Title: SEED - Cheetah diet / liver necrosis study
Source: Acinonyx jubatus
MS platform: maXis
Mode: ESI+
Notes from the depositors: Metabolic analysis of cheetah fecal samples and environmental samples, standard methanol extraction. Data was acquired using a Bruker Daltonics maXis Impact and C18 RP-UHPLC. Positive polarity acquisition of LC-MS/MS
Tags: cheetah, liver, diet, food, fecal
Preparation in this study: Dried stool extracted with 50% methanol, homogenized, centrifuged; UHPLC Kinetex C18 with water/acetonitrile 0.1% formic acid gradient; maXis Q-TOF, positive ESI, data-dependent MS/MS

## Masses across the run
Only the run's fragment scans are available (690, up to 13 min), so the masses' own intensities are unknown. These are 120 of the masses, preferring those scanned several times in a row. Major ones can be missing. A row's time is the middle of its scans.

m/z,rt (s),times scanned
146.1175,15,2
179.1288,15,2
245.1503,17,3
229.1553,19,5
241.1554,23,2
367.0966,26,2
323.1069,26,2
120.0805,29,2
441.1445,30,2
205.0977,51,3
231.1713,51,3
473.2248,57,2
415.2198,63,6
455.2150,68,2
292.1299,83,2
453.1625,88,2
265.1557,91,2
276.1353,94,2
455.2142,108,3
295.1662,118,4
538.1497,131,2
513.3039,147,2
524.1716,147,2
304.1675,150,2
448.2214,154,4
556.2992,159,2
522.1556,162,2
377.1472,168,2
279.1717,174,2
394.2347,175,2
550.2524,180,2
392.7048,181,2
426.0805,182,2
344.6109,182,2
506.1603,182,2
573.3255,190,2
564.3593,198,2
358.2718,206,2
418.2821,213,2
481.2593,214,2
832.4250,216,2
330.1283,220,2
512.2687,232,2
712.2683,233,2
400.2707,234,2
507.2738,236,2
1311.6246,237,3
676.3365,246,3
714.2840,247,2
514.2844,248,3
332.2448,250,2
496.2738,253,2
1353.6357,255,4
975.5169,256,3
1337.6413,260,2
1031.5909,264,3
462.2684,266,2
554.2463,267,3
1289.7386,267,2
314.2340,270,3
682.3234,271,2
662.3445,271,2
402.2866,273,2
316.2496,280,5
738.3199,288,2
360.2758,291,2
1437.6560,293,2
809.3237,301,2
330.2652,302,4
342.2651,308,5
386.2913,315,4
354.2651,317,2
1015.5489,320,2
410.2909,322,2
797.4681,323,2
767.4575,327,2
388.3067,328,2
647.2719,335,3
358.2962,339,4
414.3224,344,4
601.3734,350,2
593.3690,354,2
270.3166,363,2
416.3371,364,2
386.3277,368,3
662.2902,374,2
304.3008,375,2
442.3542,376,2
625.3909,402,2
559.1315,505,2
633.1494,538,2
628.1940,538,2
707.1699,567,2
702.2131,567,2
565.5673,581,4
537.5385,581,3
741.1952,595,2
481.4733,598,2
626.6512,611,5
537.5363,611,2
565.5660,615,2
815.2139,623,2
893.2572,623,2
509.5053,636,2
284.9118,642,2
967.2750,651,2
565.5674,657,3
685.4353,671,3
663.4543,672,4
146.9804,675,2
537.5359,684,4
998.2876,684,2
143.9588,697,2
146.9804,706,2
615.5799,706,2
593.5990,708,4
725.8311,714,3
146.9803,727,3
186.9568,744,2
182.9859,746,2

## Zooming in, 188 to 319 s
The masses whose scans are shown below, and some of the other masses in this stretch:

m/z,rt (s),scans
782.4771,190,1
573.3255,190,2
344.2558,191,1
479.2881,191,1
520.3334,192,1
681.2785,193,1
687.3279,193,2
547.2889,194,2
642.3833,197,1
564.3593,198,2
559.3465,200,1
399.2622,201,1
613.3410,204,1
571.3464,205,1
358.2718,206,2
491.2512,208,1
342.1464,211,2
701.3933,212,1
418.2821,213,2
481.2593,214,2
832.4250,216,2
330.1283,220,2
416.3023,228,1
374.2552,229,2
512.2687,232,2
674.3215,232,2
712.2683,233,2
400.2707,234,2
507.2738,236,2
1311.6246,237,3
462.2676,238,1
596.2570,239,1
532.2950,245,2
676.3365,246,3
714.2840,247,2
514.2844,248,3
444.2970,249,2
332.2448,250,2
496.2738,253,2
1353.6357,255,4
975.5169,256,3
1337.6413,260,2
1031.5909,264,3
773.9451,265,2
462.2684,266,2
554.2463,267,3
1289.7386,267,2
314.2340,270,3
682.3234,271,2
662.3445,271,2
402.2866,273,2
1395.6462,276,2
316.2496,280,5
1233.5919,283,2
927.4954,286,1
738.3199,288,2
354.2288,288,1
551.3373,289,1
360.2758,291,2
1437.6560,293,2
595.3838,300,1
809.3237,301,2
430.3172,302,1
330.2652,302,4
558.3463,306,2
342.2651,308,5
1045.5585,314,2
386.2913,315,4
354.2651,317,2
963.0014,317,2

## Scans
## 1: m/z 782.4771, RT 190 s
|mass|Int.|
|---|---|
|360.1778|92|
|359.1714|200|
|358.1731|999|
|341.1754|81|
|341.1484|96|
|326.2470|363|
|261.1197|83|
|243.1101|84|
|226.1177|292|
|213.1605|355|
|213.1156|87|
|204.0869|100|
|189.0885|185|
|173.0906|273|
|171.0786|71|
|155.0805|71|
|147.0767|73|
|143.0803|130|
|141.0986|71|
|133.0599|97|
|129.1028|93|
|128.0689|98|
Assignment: Low-mass fragments fit 129.1028 C6H13N2O+. Formula: undetermined. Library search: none.

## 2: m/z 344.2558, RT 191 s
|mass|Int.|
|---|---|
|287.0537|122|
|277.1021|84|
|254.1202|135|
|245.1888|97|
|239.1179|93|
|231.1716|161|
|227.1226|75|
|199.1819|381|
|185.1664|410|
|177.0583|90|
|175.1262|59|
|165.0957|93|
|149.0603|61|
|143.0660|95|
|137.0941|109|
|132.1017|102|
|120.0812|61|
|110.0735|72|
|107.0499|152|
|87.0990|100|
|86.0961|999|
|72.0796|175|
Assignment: Ion formula C17H34N3O4+; adduct and structure open. Confidence 0.94.
Peak formulas, by exact mass: 231.1716: C11H23N2O3+ (loss of C6H11NO) | 199.1819: C11H23N2O+ (loss of C6H11NO3) | 149.0603: C9H9O2+ | 137.0941: C7H11N3+• | 132.1017: C6H14NO2+ | 120.0812: C8H10N+ | 107.0499: C7H7O+ | 86.0961: C5H12N+
Ranked candidates for C17H33N3O4 [M+H]+: 0.15 Leu-Val-Ile, CCC(C)C(NC(=O)C(NC(=O)C(N)CC(C)C)C(C)C)C(=O)O | 0.03 Ile-Val-Leu, CCC(C)C(N)C(=O)NC(C(=O)NC(CC(C)C)C(=O)O)C(C)C | 0.03 CCCC(NC(=O)C(N)CC(C)C)C(=O)NC(C(=O)O)C(C)CC (in silico) | 0.79 something else

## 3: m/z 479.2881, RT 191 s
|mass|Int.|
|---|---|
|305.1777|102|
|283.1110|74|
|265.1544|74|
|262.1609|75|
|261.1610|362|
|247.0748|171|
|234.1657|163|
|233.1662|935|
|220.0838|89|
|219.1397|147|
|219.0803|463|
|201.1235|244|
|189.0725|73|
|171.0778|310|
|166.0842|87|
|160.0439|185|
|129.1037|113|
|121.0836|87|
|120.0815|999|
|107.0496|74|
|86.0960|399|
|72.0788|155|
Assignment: Ion C24H39N4O6+, likely [M+H]+ of C24H38N4O6; structure open. Confidence 0.75.
Peak formulas, by exact mass: 305.1777: C21H23NO+• | 265.1544: C14H21N2O3+ | 262.1609: C19H20N+ | 261.1610: C15H21N2O2+ | 247.0748: C17H11O2+ | 233.1662: C14H21N2O+ | 219.0803: C16H11O+ | 201.1235: C9H17N2O3+ | 120.0815: C8H10N+ | 107.0496: C7H7O+ | 86.0960: C5H12N+

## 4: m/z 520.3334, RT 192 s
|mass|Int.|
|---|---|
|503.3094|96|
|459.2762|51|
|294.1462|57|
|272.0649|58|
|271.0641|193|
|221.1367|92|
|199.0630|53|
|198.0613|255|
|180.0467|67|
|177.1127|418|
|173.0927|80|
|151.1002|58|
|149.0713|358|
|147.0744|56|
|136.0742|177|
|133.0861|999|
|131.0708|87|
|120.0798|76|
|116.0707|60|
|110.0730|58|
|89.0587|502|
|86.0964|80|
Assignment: Ion formula C22H50NO12+; adduct and structure open. Confidence 0.99. Class: Organooxygen compounds.
Peak formulas, by exact mass: 503.3094: C22H47O12+ (loss of NH3) | 198.0613: C5H12NO7+ | 177.1127: C8H17O4+ | 133.0861: C6H13O3+ | 131.0708: C6H11O3+

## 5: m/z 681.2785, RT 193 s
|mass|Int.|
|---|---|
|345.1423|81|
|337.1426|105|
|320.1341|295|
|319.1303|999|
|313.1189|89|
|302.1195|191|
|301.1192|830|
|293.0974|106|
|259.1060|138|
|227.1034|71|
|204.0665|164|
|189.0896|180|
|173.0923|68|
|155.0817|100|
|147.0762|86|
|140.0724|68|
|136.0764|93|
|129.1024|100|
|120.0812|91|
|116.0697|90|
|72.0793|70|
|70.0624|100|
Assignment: Low-mass fragments fit 147.0762 C5H11N2O3+, 136.0764 C8H10NO+, 120.0812 C8H10N+, 116.0697 C5H10NO2+. Formula: undetermined. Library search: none.

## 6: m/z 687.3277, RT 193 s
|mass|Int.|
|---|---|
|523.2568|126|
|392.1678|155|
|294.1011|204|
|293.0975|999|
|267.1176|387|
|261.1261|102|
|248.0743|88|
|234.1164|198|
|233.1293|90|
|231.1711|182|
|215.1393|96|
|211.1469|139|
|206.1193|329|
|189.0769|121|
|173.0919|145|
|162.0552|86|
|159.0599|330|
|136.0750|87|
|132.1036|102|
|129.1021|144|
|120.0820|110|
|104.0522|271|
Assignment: Low-mass fragments fit 173.0919 C7H13N2O3+. Formula: undetermined. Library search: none.

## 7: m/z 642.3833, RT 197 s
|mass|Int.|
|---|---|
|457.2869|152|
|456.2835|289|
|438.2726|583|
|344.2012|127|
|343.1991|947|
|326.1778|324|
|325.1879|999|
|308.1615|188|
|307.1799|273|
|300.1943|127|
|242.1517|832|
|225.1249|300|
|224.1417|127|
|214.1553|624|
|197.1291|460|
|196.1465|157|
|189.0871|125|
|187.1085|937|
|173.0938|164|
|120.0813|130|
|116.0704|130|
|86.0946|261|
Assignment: Ion C29H52N7O9+, likely [M+H]+ of C29H51N7O9; structure open. Confidence 0.94.
Peak formulas, by exact mass: 457.2869: C18H41N4O9+ (loss of C11H11N3) | 343.1991: C15H27N4O5+ | 326.1778: C9H24N7O6+ | 307.1799: C20H23N2O+ | 225.1249: C11H17N2O3+ | 224.1417: C13H20O3+• | 214.1553: C10H20N3O2+ | 197.1291: C10H17N2O2+ | 189.0871: C7H13N2O4+ | 187.1085: C8H15N2O3+ | 173.0938: C10H11N3+• | 120.0813: C8H10N+ | 116.0704: C5H10NO2+

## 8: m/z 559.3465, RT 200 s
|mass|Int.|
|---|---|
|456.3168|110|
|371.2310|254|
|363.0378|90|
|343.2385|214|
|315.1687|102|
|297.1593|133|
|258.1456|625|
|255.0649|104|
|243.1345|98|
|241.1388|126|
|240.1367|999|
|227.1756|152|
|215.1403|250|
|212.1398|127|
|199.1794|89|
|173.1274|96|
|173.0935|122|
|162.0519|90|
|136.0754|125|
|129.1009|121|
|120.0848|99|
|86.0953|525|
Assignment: Ion C25H47N6O8+, likely [M+H]+ of C25H46N6O8; structure open. Confidence 0.93.
Peak formulas, by exact mass: 456.3168: C22H42N5O5+ (loss of C3H5NO3) | 297.1593: C18H21N2O2+ | 258.1456: C11H20N3O4+ | 255.0649: C15H11O4+ | 227.1756: C12H23N2O2+ | 215.1403: C10H19N2O3+ | 212.1398: C10H18N3O2+ | 162.0519: C4H8N3O4+ | 136.0754: C8H10NO+

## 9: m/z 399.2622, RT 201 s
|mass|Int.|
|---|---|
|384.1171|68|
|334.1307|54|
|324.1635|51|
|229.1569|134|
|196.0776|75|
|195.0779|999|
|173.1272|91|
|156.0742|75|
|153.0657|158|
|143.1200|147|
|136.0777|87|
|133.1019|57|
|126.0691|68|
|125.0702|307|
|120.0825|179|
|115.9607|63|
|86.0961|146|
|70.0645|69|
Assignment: Tentative composition C19H35N4O5+. This spectrum alone may not be enough to confirm it. Confidence 0.59.
Peak formulas, by exact mass: 195.0779: C9H11N2O3+ | 153.0657: C7H9N2O2+ | 133.1019: C10H13+ | 125.0702: C6H9N2O+ | 86.0961: C5H12N+ | 70.0645: C4H8N+

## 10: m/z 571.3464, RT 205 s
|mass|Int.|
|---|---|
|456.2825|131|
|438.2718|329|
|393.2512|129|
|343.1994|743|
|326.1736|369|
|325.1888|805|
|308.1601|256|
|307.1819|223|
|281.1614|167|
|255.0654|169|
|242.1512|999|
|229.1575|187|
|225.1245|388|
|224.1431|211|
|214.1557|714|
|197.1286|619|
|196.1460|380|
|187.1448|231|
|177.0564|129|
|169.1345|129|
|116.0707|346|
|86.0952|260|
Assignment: Ion C26H47N6O8+, likely [M+H]+ of C26H46N6O8; structure open. Confidence 0.98.
Peak formulas, by exact mass: 456.2825: C21H38N5O6+ (loss of C5H9NO2) | 438.2718: C21H36N5O5+ (loss of C5H11NO3) | 326.1736: C17H26O6+• | 308.1601: C15H22N3O4+ | 307.1819: C20H23N2O+ | 242.1512: C11H20N3O3+ | 225.1245: C11H17N2O3+ | 224.1431: C16H18N+ | 214.1557: C10H20N3O2+ | 197.1286: C10H17N2O2+ | 187.1448: C9H19N2O2+ | 177.0564: C13H7N+• | 169.1345: C9H17N2O+ | 116.0707: C5H10NO2+

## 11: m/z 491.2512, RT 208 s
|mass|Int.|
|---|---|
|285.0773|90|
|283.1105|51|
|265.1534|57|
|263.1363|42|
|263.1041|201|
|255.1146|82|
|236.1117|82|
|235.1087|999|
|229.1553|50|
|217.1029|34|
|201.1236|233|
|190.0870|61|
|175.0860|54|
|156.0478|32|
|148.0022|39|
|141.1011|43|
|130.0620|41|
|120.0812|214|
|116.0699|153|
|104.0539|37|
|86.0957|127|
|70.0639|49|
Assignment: Tentative composition C24H35N4O7+. Confidence 0.56.
Peak formulas, by exact mass: 285.0773: C16H13O5+ | 283.1105: C21H15O+ | 265.1534: C14H21N2O3+ | 263.1363: C9H19N4O5+ | 263.1041: C13H15N2O4+ | 255.1146: C15H15N2O2+ | 235.1087: C12H15N2O3+ | 229.1553: C11H21N2O3+ | 201.1236: C9H17N2O3+ | 190.0870: C11H12NO2+ | 175.0860: C10H11N2O+ | 130.0620: C4H8N3O2+ | 120.0812: C8H10N+ | 116.0699: C5H10NO2+ | 86.0957: C5H12N+

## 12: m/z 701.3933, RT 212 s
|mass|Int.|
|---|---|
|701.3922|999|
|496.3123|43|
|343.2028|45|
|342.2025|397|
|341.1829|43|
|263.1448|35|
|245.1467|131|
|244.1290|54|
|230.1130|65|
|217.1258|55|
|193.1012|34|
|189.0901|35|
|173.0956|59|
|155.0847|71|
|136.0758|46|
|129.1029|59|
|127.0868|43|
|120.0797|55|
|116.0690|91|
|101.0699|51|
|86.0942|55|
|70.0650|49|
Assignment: Low-mass fragments fit 129.1029 C6H13N2O+, 70.0650 C4H8N+. Candidate ion formulas, none certain: C38H50FN8O4+, score 0.18. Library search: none.

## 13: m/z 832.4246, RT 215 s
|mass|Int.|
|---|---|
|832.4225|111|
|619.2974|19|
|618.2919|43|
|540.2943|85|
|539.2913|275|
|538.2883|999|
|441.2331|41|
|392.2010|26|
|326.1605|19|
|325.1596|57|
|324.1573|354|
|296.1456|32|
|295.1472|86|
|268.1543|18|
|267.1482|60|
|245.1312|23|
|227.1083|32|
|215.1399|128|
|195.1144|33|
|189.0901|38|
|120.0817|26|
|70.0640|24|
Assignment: Ion C43H58N7O10+, likely [M+H]+ of C43H57N7O10; structure open. Confidence 0.92. Class: Carboxylic acids and derivatives.
Peak formulas, by exact mass: 832.4225: precursor | 295.1472: C23H19+ | 215.1399: C10H19N2O3+
Ranked candidates for C43H57N7O10 [M+H]+: 0.18 CC(C)C(NC(=O)C1CCCN1C(=O)C(CCC(=O)O)NC(=O)C1CCCN1C(=O)C1CCCN1C(=O)C(Cc1ccccc1)NC(=O)C(N)Cc1ccccc1)C(=O)O (in silico) | 0.82 something else

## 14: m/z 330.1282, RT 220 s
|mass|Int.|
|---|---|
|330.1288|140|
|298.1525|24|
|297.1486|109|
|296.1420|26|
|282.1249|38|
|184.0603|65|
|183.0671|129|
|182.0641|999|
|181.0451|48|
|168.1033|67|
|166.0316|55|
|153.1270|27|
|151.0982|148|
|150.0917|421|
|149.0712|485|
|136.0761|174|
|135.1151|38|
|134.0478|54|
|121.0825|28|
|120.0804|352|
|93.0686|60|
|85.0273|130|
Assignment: C17H19N3O2S, seen as [M+H]+. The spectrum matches Ufiprazole, COc1ccc2[nH]c(SCc3ncc(C)c(OC)c3C)nc2c1 (MSI level 2). Class: Benzimidazoles.
Peak formulas, by exact mass: 330.1288: precursor | 297.1486: C17H19N3O2+• | 282.1249: C16H16N3O2+ (loss of CH4S) | 182.0641: C9H12NOS+ (*SCc1ncc(C)c(OC)c1C) | 166.0316: C8H8NOS+ (loss of C9H12N2O) | 150.0917: C9H12NO+ (*Cc1ncc(C)c(OC)c1C) | 149.0712: C8H9N2O+ (*c1nc2cc(OC)ccc2[nH]1) | 136.0761: C8H10NO+ (*c1ncc(C)c(OC)c1C) | 120.0804: C8H10N+

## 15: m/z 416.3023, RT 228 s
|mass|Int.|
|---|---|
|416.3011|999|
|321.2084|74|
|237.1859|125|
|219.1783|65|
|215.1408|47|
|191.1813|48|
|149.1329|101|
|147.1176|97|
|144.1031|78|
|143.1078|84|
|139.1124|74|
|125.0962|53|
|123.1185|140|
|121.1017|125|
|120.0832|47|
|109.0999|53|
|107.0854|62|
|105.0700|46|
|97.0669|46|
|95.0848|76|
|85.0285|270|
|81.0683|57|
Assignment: acylcarnitine; CAR 15:1;O2; C22H41NO6; [M+H]+.
Peak formulas, by exact mass: 416.3011: precursor | 321.2084: C19H29O4+ | 237.1859: C15H25O2+ (loss of C7H17NO4) | 149.1329: C11H17+ | 147.1176: C11H15+ | 144.1031: C7H14NO2+ | 143.1078: C8H15O2+ | 139.1124: C9H15O+ | 125.0962: C8H13O+ | 121.1017: C9H13+ | 107.0854: C8H11+ | 105.0700: C8H9+ | 95.0848: C7H11+ | 85.0285: C4H5O2+

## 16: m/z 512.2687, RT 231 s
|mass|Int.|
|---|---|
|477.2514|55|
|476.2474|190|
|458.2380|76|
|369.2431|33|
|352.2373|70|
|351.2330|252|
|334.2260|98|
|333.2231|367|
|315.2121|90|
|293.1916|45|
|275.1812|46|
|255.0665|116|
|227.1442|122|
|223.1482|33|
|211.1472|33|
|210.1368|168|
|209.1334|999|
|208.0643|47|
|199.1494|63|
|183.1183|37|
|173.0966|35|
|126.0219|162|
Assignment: Ion C26H42NO7S+, likely [M+H]+ of C26H41NO7S; structure open. Confidence 0.77. Class: Steroids and steroid derivatives.
Peak formulas, by exact mass: 476.2474: C26H38NO5S+ (loss of 2 H2O) | 458.2380: C26H36NO4S+ (loss of 3 H2O) | 351.2330: C24H31O2+ | 315.2121: C24H27+ | 275.1812: C21H23+ | 255.0665: C15H11O4+ | 227.1442: C16H19O+ | 209.1334: C16H17+ | 208.0643: C7H14NO4S+ | 199.1494: C15H19+ | 126.0219: C2H8NO3S+
Ranked candidates for C26H41NO7S [M+H]+: 0.11 CC(CCC(=O)NCCS(=O)(=O)O)C1CCC2C3C(O)CC4=CC(=O)CCC4(C)C3CC(O)C12C (in silico) | 0.89 something else

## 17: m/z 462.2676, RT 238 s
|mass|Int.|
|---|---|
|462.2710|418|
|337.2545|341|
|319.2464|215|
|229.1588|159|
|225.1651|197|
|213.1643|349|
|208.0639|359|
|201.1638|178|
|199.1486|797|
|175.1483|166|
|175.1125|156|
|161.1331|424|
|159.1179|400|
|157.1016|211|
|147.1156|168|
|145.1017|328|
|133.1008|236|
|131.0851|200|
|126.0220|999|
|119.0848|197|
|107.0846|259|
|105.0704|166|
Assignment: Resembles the [M+H-2H2O]+ spectrum of taurohyocholic acid (CC(CCC(=O)NCCS(=O)(=O)O)C1CCC2C3C(O)C(O)C4CC(O)CCC4(C)C3CCC12C, m/z 480.2778); the precursor differs by -H2O. Ion formula C26H40NO4S+. Treat the relationship as a lead only.
Peak formulas, by exact mass: 462.2710: precursor | 319.2464: C21H35S+ (loss of C5H5NO4) | 229.1588: C16H21O+ | 225.1651: C17H21+ | 213.1643: C16H21+ | 208.0639: C7H14NO4S+ | 201.1638: C15H21+ | 199.1486: C15H19+ | 175.1483: C13H19+ | 175.1125: C12H15O+ | 161.1331: C12H17+ | 159.1179: C12H15+ | 157.1016: C12H13+ | 145.1017: C11H13+ | 133.1008: C10H13+ | 131.0851: C10H11+ | 126.0220: C2H8NO3S+ | 119.0848: C9H11+ | 105.0704: C8H9+

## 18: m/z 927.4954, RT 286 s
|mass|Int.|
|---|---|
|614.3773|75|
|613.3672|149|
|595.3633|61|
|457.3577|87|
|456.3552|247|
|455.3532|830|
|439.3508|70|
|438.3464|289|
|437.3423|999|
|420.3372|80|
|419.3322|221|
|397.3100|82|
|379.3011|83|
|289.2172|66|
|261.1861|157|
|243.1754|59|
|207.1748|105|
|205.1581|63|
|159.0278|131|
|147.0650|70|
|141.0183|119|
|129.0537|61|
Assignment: Ion C47H75O18+, likely [M+H]+ of C47H74O18; structure open. Confidence 0.93. Class: Prenol lipids.
Peak formulas, by exact mass: 595.3633: C36H51O7+ | 455.3532: C30H47O3+ | 437.3423: C30H45O2+ | 419.3322: C30H43O+ | 397.3100: C27H41O2+ | 379.3011: C27H39O+ | 289.2172: C19H29O2+ | 261.1861: C17H25O2+ | 243.1754: C17H23O+ | 207.1748: C14H23O+ | 205.1581: C14H21O+ | 147.0650: C6H11O4+ | 141.0183: C6H5O4+ | 129.0537: C6H9O3+

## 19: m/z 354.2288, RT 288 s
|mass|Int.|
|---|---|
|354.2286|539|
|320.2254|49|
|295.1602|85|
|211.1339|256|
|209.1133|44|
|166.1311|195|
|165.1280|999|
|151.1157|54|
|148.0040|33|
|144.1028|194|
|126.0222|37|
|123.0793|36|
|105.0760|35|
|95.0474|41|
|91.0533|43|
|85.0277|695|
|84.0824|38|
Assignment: CAR 12:3;O, C19H31NO5, [M+H]+; acylcarnitine by its class-specific fragments. Only the carbons, unsaturation and extra oxygens of the chain are known.
Peak formulas, by exact mass: 354.2286: precursor | 211.1339: C12H19O3+ (loss of C7H13NO2) | 165.1280: C11H17O+ (loss of C8H15NO4) | 144.1028: C7H14NO2+ | 91.0533: C7H7+ | 85.0277: C4H5O2+

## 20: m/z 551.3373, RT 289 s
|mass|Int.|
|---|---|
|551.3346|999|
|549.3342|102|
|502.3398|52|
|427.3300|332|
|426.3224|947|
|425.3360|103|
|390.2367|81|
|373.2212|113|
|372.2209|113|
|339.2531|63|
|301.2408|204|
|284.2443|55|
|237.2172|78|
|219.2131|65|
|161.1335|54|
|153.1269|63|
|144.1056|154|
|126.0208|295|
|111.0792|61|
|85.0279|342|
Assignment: Ion C26H51N2O8S+, likely [M+H]+ of C26H50N2O8S; structure open. Confidence 0.94. Class: Fatty Acyls.
Peak formulas, by exact mass: 551.3346: precursor | 502.3398: C26H48NO8+ (loss of H3NS) | 426.3224: C24H44NO5+ (loss of C2H7NO3S) | 425.3360: C24H45N2O4+ (loss of C2H6O4S) | 372.2209: C19H34NO4S+ (loss of C7H17NO4) | 339.2531: C20H35O4+ | 301.2408: C20H31NO+• | 161.1335: C12H17+ | 153.1269: C10H17O+ | 85.0279: C4H5O2+
Ranked candidates for C26H50N2O8S [M+H]+: 0.20 C[N+](C)(C)CC(CC(=O)[O-])OC(=O)CCCCCCCCCCCCCCCC(=O)NCCS(=O)(=O)O (in silico) | 0.80 something else

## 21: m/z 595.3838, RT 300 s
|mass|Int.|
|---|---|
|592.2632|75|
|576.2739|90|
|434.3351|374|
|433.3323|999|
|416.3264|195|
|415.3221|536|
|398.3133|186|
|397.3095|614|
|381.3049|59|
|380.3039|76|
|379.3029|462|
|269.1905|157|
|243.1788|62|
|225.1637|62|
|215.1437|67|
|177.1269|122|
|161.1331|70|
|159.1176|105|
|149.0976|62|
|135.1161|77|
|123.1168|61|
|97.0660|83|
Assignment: Ion C33H55O9+, likely [M+H]+ of C33H54O9; structure open. Confidence 0.90. Class: Steroids and steroid derivatives.
Peak formulas, by exact mass: 433.3323: C27H45O4+ (loss of C6H10O5) | 415.3221: C27H43O3+ (loss of C6H12O6) | 397.3095: C27H41O2+ (loss of C6H14O7) | 269.1905: C19H25O+ | 225.1637: C17H21+ | 215.1437: C15H19O+ | 177.1269: C12H17O+ | 161.1331: C12H17+ | 159.1176: C12H15+ | 135.1161: C10H15+ | 123.1168: C9H15+

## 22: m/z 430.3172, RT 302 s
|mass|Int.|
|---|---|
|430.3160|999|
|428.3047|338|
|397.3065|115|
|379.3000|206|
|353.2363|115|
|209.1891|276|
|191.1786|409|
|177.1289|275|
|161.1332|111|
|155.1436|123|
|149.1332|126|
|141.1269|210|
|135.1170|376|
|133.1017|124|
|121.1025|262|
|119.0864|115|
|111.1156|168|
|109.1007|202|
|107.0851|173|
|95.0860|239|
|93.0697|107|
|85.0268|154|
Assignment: Ion formula C23H44NO6+; adduct and structure open. Confidence 0.95.
Peak formulas, by exact mass: 430.3160: precursor | 209.1891: C14H25O+ | 191.1786: C14H23+ | 161.1332: C12H17+ | 155.1436: C10H19O+ | 149.1332: C11H17+ | 141.1269: C9H17O+ | 135.1170: C10H15+ | 133.1017: C10H13+ | 119.0864: C9H11+ | 109.1007: C8H13+ | 107.0851: C8H11+ | 95.0860: C7H11+ | 93.0697: C7H9+

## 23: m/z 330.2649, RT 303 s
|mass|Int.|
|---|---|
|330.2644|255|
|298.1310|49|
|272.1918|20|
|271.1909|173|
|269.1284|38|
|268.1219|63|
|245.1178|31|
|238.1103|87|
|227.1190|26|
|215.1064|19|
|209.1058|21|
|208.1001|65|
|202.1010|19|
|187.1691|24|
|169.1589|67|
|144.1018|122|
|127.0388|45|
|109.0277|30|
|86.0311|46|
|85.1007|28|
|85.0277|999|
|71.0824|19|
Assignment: acylcarnitine; CAR 11:0; C18H35NO4; [M+H]+.
Peak formulas, by exact mass: 330.2644: precursor | 271.1909: C15H27O4+ (loss of C3H9N) | 169.1589: C11H21O+ (loss of C7H15NO3) | 144.1018: C7H14NO2+ (loss of C11H22O2) | 127.0388: C6H7O3+ | 85.0277: C4H5O2+

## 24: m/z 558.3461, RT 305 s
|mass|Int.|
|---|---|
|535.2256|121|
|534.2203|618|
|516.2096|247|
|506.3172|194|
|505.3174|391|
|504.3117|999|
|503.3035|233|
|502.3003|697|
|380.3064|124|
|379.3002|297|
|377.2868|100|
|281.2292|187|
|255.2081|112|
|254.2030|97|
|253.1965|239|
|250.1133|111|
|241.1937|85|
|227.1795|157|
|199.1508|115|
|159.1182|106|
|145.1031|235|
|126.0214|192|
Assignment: Ion C29H52NO7S+, likely [M+H]+ of C29H51NO7S; structure open. Confidence 0.90. Class: Steroids and steroid derivatives.
Peak formulas, by exact mass: 379.3002: C27H39O+ | 281.2292: C18H33S+ | 253.1965: C19H25+ | 241.1937: C18H25+ | 227.1795: C17H23+ | 199.1508: C12H23S+ | 126.0214: C2H8NO3S+
Ranked candidates for C29H51NO7S [M+H]+: 0.46 CC(CCCC(C)C1CCC2C3C(O)CC4CC(O)CCC4(C)C3CC(O)C12C)C(=O)NCCS(=O)(=O)O | 0.05 CC(CCCC(C)C1CCC2C3C(O)CC4CC(O)CC(O)C4(C)C3CCC12C)C(=O)NCCS(=O)(=O)O | 0.49 something else

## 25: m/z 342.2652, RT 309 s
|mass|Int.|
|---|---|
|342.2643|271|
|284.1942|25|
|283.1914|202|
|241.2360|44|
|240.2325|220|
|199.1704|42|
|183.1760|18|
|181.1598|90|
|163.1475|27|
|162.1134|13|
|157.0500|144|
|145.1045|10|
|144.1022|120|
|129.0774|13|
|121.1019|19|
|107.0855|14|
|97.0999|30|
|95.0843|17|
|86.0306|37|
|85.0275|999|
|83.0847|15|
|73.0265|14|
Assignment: CAR 12:1, C19H35NO4, [M+H]+; acylcarnitine by its class-specific fragments.
Peak formulas, by exact mass: 342.2643: precursor | 283.1914: C16H27O4+ (loss of C3H9N) | 240.2325: C15H30NO+ (loss of C4H6O3) | 199.1704: C12H23O2+ (loss of C7H13NO2) | 181.1598: C12H21O+ (loss of C7H15NO3) | 157.0500: C7H9O4+ (loss of C12H27N) | 144.1022: C7H14NO2+ (loss of C12H22O2) | 85.0275: C4H5O2+

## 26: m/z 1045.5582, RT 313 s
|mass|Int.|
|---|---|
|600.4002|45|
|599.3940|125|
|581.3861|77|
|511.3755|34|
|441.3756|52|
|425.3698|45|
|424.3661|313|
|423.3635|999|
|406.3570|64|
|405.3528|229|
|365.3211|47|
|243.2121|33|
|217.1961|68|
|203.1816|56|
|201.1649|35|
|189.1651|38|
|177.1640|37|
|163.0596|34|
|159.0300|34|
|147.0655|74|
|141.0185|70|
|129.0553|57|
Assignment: Ion C52H85O21+, likely [M+H]+ of C52H84O21; structure open. Confidence 0.95.
Peak formulas, by exact mass: 599.3940: C36H55O7+ | 581.3861: C36H53O6+ | 441.3756: C30H49O2+ | 423.3635: C30H47O+ | 405.3528: C30H45+ | 365.3211: C27H41+ | 217.1961: C16H25+ | 147.0655: C6H11O4+ | 141.0185: C6H5O4+ | 129.0553: C6H9O3+
Ranked candidates for C52H84O21 [M+H]+: 0.18 CC1OC(OC2C(OC3C(OC4CCC5(C)C(CCC6(C)C5CC=C5C7CC(C)(C)CC(OC8OCC(O)C(O)C8O)C7(C)CCC56C)C4(C)CO)OC(C(=O)O)C(O)C3O)OCC(O)C2O)C(O)C(O)C1O | 0.82 something else

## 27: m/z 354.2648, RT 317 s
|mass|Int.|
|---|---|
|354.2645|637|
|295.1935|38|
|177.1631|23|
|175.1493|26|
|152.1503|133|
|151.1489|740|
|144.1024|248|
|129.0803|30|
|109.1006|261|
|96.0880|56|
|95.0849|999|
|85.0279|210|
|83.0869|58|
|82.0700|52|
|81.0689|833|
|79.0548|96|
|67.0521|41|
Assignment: Ion formula C20H36NO4+; adduct and structure open. Confidence 0.99. Class: Fatty Acyls.
Peak formulas, by exact mass: 354.2645: precursor | 151.1489: C11H19+ | 144.1024: C7H14NO2+ | 109.1006: C8H13+ | 95.0849: C7H11+ | 85.0279: C4H5O2+ | 81.0689: C6H9+ | 79.0548: C6H7+

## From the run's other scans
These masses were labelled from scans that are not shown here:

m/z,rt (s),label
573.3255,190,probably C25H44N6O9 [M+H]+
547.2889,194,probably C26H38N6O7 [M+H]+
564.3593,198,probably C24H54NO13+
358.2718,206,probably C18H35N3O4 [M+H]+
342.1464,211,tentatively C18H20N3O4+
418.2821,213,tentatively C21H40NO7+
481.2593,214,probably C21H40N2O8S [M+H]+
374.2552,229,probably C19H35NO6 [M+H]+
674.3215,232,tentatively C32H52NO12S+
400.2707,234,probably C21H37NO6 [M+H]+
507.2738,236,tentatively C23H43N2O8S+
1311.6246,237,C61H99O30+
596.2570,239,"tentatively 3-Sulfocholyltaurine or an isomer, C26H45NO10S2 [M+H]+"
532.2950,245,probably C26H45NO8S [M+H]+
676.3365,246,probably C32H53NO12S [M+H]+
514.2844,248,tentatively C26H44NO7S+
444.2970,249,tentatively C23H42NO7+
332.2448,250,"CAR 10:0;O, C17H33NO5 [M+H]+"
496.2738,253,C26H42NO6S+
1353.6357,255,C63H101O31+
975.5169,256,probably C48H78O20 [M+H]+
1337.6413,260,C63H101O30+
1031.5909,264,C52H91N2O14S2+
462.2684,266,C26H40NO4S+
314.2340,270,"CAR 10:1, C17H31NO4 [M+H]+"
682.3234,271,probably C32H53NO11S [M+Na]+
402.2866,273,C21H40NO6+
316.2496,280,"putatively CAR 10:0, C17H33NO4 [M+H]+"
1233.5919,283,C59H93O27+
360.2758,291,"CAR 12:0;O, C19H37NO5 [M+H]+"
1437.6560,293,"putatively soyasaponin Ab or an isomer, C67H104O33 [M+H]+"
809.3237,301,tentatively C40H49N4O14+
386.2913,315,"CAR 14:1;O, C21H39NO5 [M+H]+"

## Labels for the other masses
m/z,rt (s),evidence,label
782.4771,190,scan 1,unknown
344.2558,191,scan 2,C17H34N3O4+
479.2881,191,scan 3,probably C24H38N4O6 [M+H]+
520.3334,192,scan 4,C22H50NO12+
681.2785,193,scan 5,unknown
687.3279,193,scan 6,unknown
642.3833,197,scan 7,probably C29H51N7O9 [M+H]+
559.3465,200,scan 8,probably C25H46N6O8 [M+H]+
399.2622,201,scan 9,tentatively C19H35N4O5+
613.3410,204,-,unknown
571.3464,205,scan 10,probably C26H46N6O8 [M+H]+
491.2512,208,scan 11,tentatively C24H35N4O7+
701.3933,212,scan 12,unknown
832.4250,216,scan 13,probably C43H57N7O10 [M+H]+
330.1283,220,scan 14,"putatively Ufiprazole, C17H19N3O2S [M+H]+"
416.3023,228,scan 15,"CAR 15:1;O2, C22H41NO6 [M+H]+"
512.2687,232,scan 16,probably C26H41NO7S [M+H]+
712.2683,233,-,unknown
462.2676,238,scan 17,C26H40NO4S+
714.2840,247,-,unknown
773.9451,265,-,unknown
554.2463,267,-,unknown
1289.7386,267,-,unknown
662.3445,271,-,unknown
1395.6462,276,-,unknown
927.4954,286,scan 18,probably C47H74O18 [M+H]+
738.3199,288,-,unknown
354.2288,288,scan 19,"CAR 12:3;O, C19H31NO5 [M+H]+"
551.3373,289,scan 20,probably C26H50N2O8S [M+H]+
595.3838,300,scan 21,probably C33H54O9 [M+H]+
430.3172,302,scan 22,C23H44NO6+
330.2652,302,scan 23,"CAR 11:0, C18H35NO4 [M+H]+"
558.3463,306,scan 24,probably C29H51NO7S [M+H]+
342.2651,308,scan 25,"CAR 12:1, C19H35NO4 [M+H]+"
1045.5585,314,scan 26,probably C52H84O21 [M+H]+
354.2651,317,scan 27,C20H36NO4+
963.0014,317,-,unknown